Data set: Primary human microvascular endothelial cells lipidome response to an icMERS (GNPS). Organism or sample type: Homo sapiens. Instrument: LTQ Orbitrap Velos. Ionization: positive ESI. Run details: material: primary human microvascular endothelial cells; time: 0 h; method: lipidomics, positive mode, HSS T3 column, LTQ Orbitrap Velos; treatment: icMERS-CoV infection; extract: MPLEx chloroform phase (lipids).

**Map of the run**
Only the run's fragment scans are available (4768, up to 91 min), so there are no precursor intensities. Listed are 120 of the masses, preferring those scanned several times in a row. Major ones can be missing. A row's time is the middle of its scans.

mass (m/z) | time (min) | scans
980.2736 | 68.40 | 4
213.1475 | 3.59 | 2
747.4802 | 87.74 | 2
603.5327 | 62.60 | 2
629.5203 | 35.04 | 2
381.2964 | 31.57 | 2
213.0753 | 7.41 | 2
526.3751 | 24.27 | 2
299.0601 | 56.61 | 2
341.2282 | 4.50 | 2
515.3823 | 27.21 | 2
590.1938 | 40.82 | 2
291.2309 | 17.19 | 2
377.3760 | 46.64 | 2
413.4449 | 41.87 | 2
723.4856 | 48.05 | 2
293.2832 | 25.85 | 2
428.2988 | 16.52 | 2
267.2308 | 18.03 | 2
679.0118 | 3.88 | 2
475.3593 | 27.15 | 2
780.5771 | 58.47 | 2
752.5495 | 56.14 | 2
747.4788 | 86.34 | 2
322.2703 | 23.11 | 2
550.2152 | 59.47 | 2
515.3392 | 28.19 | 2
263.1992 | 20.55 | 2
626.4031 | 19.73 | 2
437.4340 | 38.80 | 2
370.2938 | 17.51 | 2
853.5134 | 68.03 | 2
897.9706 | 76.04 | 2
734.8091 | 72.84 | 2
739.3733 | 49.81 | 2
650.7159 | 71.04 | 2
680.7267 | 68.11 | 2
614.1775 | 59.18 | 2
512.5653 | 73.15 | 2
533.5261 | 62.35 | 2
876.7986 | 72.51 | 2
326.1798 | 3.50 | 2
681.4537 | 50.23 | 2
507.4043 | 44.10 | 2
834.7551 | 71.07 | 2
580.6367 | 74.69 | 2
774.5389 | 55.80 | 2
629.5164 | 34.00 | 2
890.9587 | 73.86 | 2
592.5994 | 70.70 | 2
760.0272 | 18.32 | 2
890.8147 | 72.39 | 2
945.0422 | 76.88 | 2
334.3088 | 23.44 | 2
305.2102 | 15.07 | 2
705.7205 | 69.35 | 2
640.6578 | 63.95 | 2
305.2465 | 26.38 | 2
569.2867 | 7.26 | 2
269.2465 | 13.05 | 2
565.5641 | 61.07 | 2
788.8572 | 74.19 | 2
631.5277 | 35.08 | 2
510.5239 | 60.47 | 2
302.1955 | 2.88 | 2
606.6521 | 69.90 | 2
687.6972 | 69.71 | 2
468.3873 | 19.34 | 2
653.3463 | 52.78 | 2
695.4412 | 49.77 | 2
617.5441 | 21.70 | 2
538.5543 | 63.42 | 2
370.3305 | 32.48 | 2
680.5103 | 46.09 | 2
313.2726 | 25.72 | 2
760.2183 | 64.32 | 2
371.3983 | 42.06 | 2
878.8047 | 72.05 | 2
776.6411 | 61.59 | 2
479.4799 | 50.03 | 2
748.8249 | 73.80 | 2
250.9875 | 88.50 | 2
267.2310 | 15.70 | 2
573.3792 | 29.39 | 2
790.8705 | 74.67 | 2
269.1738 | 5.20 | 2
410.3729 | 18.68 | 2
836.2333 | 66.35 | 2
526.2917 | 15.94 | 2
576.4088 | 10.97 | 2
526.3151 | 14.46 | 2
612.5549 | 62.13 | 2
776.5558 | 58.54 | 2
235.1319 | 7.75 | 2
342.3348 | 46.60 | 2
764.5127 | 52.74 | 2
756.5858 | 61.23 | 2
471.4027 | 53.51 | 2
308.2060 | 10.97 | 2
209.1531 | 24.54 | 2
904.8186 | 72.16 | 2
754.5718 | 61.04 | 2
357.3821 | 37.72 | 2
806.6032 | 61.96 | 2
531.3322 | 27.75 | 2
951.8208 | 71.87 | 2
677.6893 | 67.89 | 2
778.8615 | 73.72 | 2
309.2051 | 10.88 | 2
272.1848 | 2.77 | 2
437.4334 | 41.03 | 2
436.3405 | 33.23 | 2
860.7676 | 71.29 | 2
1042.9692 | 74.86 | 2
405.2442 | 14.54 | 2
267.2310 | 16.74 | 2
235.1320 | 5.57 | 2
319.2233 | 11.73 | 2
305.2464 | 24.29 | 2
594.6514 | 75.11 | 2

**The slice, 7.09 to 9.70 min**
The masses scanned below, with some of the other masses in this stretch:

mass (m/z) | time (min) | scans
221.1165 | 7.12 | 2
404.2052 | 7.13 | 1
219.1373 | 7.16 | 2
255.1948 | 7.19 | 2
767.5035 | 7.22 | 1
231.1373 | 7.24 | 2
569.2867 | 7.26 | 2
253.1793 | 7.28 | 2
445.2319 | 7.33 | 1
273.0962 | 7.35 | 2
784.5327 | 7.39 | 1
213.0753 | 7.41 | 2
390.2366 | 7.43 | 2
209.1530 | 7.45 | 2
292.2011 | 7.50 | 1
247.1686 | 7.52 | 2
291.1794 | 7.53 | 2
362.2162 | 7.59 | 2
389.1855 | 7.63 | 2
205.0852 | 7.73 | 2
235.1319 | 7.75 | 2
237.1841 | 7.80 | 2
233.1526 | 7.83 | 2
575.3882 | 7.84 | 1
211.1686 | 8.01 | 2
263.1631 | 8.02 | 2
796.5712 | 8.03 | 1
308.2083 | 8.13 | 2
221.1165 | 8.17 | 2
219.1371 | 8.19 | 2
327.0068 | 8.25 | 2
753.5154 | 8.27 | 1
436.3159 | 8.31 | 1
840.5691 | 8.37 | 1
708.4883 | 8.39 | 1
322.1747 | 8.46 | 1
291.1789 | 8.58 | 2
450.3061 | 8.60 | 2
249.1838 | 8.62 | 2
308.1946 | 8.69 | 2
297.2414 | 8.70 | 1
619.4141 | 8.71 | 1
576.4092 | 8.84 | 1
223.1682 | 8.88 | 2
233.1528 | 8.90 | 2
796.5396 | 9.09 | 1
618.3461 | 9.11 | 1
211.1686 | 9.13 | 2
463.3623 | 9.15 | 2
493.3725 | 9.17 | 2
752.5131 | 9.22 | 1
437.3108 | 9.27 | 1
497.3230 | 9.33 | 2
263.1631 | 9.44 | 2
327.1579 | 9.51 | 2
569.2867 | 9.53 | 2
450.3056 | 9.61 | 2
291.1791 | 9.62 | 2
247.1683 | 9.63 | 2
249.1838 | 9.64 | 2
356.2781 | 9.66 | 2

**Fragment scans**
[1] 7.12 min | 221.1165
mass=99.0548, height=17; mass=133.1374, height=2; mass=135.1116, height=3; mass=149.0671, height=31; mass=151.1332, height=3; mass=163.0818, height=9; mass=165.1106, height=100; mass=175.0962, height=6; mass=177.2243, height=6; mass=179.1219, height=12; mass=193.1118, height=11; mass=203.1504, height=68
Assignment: Tentative composition C13H17O3+. This scan alone may not settle the call. Some main peaks are unassigned, so the spectrum may be mixed.

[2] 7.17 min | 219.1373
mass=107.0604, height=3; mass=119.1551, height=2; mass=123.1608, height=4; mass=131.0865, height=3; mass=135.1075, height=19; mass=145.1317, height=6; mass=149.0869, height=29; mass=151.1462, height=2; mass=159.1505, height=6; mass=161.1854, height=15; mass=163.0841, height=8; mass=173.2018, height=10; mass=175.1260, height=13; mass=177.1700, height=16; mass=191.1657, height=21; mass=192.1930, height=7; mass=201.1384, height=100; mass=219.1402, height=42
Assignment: Composition C14H19O2+; not identified further. This scan alone may not settle the call. Some main peaks are unassigned, so the spectrum may be mixed.

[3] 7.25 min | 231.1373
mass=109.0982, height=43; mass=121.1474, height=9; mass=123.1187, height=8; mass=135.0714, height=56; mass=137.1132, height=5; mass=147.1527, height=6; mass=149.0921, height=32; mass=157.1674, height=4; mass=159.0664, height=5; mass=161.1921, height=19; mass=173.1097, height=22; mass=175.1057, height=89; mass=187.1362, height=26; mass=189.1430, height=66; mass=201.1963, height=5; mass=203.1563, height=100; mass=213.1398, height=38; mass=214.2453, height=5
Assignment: Composition C15H19O2+; not identified further. This scan alone may not settle the call. Some main peaks are unassigned, so the spectrum may be mixed.

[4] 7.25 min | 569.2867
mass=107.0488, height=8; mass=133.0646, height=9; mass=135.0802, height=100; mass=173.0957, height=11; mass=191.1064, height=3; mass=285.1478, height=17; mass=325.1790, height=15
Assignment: Tentatively CC(C)(c1ccc(O)cc1)c1ccc(OCC(O)COc2ccc(C(C)(C)c3ccc(OCC4CO4)cc3)cc2)cc1 or a related isomer (C36H40O6, [M+H]+). Confidence 0.51.
Peaks: 107.0488: C7H7O+ | 133.0646: C9H9O+ | 135.0802: C9H11O+ | 173.0957: C12H13O+ | 285.1478: C18H21O3+ | 325.1790: C21H25O3+

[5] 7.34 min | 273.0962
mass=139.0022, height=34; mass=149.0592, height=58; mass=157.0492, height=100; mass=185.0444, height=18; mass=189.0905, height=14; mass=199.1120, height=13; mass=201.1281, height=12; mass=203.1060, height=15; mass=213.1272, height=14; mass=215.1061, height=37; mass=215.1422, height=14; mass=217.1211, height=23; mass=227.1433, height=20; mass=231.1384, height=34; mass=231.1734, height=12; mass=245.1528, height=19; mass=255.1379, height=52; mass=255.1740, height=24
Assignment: Low-mass fragments fit 157.0492 C7H9O4+.

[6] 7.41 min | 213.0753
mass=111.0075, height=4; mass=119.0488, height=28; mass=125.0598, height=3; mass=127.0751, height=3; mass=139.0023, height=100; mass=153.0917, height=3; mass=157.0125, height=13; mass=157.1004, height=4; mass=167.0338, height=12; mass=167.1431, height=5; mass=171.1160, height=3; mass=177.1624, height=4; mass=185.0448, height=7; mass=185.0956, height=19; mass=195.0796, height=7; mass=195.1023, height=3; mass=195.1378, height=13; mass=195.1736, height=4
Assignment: Formula candidates: C10H13O5+ 0.57. If right, neutral C10H12O5, [M+H]+. Under C10H13O5+: peaks explained: 185.0448 C8H9O5+, 167.0338 C8H7O4+, 157.0125 C6H5O5+, 119.0488 C8H7O+, 111.0075 C5H3O3+. Neutral losses: C2H6O to 167.0338, C4H8 to 157.0125.

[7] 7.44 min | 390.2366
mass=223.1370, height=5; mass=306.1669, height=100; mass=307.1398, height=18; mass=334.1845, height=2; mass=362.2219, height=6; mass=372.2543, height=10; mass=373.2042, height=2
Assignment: Composition C21H32N3O4+; not identified further. This scan alone may not settle the call. Some main peaks are unassigned, so the spectrum may be mixed.

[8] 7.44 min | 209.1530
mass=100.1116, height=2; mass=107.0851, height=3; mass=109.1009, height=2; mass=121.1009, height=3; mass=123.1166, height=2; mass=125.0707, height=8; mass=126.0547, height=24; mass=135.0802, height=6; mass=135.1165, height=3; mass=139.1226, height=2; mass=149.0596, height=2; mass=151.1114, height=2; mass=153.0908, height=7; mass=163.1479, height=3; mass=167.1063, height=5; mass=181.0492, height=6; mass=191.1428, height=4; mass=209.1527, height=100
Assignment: C13H21O2+; most likely C13H20O2 as [M+H]+. No structure assigned.

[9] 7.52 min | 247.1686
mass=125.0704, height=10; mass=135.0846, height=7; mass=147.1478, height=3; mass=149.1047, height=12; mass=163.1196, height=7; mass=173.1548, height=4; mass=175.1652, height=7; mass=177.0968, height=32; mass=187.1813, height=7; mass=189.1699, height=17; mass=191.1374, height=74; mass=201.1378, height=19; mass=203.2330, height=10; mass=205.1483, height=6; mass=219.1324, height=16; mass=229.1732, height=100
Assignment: Composition C16H23O2+; not identified further. This scan alone may not settle the call. Some main peaks are unassigned, so the spectrum may be mixed.

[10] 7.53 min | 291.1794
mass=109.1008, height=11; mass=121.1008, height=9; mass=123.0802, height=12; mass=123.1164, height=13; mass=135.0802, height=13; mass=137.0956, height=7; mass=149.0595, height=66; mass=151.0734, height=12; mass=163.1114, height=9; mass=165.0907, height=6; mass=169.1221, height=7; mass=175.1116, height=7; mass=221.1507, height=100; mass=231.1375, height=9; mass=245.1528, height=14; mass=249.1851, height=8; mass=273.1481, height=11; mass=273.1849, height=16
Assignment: Low-mass fragments fit 169.1221 C10H17O2+, 135.0802 C9H11O+, 123.1164 C9H15+, 123.0802 C8H11O+, 109.1008 C8H13+.

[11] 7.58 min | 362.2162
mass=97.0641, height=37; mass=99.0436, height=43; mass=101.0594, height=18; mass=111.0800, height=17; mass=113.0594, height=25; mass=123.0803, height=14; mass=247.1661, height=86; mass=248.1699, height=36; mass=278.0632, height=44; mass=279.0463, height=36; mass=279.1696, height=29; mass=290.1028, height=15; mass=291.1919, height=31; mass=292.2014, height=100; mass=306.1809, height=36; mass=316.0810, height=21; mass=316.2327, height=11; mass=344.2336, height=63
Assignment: Tentative composition C17H32NO7+. The call may need more than this one scan.

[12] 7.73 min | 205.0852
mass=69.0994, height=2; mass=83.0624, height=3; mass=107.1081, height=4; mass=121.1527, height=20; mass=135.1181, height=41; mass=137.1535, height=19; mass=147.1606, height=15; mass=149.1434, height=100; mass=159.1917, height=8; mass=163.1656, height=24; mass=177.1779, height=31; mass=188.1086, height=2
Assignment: Tentative composition C12H13O3+. This scan alone may not settle the call. Some main peaks are unassigned, so the spectrum may be mixed.

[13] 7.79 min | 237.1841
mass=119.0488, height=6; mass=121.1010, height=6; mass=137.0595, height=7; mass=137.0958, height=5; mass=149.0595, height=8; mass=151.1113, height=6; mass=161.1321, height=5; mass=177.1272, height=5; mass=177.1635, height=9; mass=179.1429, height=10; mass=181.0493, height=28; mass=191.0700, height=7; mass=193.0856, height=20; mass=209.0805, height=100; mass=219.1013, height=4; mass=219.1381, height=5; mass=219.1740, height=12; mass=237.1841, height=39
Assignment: C15H25O2+; most likely C15H24O2 as [M+H]+. No structure assigned. Some main peaks are unassigned, so the spectrum may be mixed.

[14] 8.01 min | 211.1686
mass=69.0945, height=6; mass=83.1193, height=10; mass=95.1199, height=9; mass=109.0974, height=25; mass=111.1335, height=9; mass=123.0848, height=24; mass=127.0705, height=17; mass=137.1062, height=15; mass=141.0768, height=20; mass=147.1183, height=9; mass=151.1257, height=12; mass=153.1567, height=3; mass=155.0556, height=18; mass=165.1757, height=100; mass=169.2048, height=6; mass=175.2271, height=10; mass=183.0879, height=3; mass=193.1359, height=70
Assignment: Composition C13H23O2+; not identified further. This scan alone may not settle the call. Some main peaks are unassigned, so the spectrum may be mixed.

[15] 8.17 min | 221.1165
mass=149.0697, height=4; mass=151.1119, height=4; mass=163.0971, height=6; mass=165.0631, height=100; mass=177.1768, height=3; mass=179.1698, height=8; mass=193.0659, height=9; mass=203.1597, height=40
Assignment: Composition C13H17O3+; not identified further. This scan alone may not settle the call. Some main peaks are unassigned, so the spectrum may be mixed.

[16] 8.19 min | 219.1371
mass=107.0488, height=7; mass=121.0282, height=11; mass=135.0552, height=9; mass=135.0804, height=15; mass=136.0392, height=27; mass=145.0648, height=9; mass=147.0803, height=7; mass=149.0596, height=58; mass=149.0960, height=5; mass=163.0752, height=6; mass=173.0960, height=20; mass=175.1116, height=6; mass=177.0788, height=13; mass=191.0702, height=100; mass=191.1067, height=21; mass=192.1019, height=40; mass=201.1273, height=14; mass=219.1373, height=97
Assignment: C14H19O2+; most likely C14H18O2 as [M+H]+. No structure assigned.

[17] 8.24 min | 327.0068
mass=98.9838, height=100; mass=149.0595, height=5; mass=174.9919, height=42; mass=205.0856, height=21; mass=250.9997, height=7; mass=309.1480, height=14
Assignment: Tentative composition C9H19Cl3O4P+. Confidence 0.88.

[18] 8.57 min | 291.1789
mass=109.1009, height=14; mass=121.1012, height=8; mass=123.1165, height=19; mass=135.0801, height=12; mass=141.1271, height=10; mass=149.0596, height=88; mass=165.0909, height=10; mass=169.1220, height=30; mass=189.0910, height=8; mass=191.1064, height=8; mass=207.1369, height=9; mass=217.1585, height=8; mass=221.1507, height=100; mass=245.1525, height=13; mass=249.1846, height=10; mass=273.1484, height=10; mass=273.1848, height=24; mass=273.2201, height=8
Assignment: Low-mass fragments fit 169.1220 C10H17O2+, 141.1271 C9H17O+, 135.0801 C9H11O+, 123.1165 C9H15+, 121.1012 C9H13+, 109.1009 C8H13+.

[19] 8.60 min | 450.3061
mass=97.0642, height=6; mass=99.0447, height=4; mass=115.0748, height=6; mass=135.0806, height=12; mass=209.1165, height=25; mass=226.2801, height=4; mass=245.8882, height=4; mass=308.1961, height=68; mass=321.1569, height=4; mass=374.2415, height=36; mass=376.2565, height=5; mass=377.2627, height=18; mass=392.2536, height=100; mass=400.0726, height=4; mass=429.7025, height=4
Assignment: Low-mass fragments fit 135.0806 C9H11O+, 115.0748 C6H11O2+, 97.0642 C6H9O+.

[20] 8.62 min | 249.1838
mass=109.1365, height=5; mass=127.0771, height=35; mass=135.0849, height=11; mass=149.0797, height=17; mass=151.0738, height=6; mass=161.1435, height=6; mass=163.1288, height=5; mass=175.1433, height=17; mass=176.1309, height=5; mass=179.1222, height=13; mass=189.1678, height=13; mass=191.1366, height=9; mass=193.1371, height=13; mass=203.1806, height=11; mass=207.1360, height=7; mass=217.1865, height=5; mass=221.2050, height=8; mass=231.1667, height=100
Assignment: Tentative composition C16H25O2+. This scan alone may not settle the call. Some main peaks are unassigned, so the spectrum may be mixed.

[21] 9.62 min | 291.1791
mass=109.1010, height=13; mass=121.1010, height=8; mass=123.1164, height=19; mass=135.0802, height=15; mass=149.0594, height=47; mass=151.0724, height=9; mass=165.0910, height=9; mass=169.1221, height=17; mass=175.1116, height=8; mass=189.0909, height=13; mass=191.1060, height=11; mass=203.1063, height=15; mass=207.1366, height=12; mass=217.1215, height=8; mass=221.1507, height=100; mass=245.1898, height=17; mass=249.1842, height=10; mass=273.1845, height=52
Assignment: Low-mass fragments fit 169.1221 C10H17O2+, 135.0802 C9H11O+, 123.1164 C9H15+, 121.1010 C9H13+, 109.1010 C8H13+.

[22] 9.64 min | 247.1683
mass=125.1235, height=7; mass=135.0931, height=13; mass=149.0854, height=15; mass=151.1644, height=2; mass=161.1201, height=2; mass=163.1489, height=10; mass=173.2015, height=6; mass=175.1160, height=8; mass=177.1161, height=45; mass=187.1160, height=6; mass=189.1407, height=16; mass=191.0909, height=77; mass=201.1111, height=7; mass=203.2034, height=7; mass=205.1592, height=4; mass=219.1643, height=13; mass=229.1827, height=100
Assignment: Composition C16H23O2+; not identified further. This scan alone may not settle the call. Some main peaks are unassigned, so the spectrum may be mixed.

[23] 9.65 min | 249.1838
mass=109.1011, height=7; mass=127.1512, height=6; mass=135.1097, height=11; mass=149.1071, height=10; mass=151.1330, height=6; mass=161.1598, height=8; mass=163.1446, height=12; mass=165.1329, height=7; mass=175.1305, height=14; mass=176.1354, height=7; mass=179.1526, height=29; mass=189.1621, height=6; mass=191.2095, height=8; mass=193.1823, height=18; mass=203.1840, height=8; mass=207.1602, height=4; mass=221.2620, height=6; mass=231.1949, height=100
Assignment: Tentative composition C16H25O2+. This scan alone may not settle the call. Some main peaks are unassigned, so the spectrum may be mixed.

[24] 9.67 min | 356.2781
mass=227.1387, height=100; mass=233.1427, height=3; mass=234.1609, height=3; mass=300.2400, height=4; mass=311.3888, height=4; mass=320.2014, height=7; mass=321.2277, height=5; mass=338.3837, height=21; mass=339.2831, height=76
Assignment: Composition C20H38NO4+; not identified further. This scan alone may not settle the call. Some main peaks are unassigned, so the spectrum may be mixed.

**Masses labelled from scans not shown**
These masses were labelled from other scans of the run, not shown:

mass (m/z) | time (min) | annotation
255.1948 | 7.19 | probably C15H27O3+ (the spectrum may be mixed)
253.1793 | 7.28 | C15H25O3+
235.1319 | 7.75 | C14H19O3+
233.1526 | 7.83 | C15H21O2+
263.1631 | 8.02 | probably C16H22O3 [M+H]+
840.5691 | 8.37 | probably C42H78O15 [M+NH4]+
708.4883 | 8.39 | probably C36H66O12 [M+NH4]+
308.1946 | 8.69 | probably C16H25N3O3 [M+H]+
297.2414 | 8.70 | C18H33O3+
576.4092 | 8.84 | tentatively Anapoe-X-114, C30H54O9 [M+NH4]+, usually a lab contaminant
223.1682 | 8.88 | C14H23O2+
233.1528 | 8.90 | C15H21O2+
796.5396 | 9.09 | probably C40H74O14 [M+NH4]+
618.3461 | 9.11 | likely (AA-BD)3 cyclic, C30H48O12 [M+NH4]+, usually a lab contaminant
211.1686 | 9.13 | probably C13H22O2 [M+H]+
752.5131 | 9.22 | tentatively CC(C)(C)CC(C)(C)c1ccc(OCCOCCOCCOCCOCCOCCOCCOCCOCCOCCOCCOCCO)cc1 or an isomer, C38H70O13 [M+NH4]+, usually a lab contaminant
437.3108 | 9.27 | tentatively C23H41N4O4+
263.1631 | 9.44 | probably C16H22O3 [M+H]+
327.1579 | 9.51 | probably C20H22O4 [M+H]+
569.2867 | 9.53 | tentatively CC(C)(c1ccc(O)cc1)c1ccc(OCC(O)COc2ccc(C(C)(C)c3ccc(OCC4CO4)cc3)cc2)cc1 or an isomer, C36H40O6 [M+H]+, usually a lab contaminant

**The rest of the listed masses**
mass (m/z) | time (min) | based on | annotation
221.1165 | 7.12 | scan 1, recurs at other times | tentatively C13H17O3+ (the spectrum may be mixed) (perhaps background, or a peak's tail)
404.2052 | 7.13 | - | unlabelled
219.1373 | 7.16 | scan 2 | probably C14H19O2+ (the spectrum may be mixed)
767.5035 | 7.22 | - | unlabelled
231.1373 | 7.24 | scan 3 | probably C15H19O2+ (the spectrum may be mixed)
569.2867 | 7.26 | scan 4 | tentatively CC(C)(c1ccc(O)cc1)c1ccc(OCC(O)COc2ccc(C(C)(C)c3ccc(OCC4CO4)cc3)cc2)cc1 or an isomer, C36H40O6 [M+H]+, usually a lab contaminant
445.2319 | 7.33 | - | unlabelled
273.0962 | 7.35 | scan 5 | unlabelled
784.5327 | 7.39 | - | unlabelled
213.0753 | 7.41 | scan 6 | unlabelled
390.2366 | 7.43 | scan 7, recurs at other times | probably C21H32N3O4+ (the spectrum may be mixed) (perhaps background, or a peak's tail)
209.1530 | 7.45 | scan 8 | probably C13H20O2 [M+H]+
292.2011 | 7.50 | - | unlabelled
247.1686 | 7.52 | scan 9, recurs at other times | probably C16H23O2+ (the spectrum may be mixed) (perhaps background, or a peak's tail)
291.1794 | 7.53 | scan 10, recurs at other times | unlabelled (perhaps background, or a peak's tail)
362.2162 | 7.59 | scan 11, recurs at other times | tentatively C17H32NO7+ (perhaps background, or a peak's tail)
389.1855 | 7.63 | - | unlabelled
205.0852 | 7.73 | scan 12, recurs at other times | tentatively C12H13O3+ (the spectrum may be mixed) (perhaps background, or a peak's tail)
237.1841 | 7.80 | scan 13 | probably C15H24O2 [M+H]+ (the spectrum may be mixed)
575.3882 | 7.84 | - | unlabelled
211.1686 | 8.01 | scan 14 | probably C13H23O2+ (the spectrum may be mixed)
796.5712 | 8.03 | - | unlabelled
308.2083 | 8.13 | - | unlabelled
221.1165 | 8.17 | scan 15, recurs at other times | probably C13H17O3+ (the spectrum may be mixed) (perhaps background, or a peak's tail)
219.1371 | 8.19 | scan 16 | probably C14H18O2 [M+H]+
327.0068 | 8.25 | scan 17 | tentatively C9H19Cl3O4P+
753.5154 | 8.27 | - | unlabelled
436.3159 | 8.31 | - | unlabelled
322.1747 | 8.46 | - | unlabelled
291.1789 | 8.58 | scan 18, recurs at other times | unlabelled (perhaps background, or a peak's tail)
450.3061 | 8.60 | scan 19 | unlabelled
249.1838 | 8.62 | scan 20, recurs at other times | tentatively C16H25O2+ (the spectrum may be mixed) (perhaps background, or a peak's tail)
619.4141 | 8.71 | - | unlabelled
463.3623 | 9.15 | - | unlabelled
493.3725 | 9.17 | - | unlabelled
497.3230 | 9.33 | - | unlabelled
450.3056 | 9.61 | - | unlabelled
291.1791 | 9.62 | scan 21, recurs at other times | unlabelled (perhaps background, or a peak's tail)
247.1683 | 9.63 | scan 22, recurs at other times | probably C16H23O2+ (the spectrum may be mixed) (perhaps background, or a peak's tail)
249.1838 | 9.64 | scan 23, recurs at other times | tentatively C16H25O2+ (the spectrum may be mixed) (perhaps background, or a peak's tail)
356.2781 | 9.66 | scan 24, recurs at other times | probably C20H38NO4+ (the spectrum may be mixed) (perhaps background, or a peak's tail)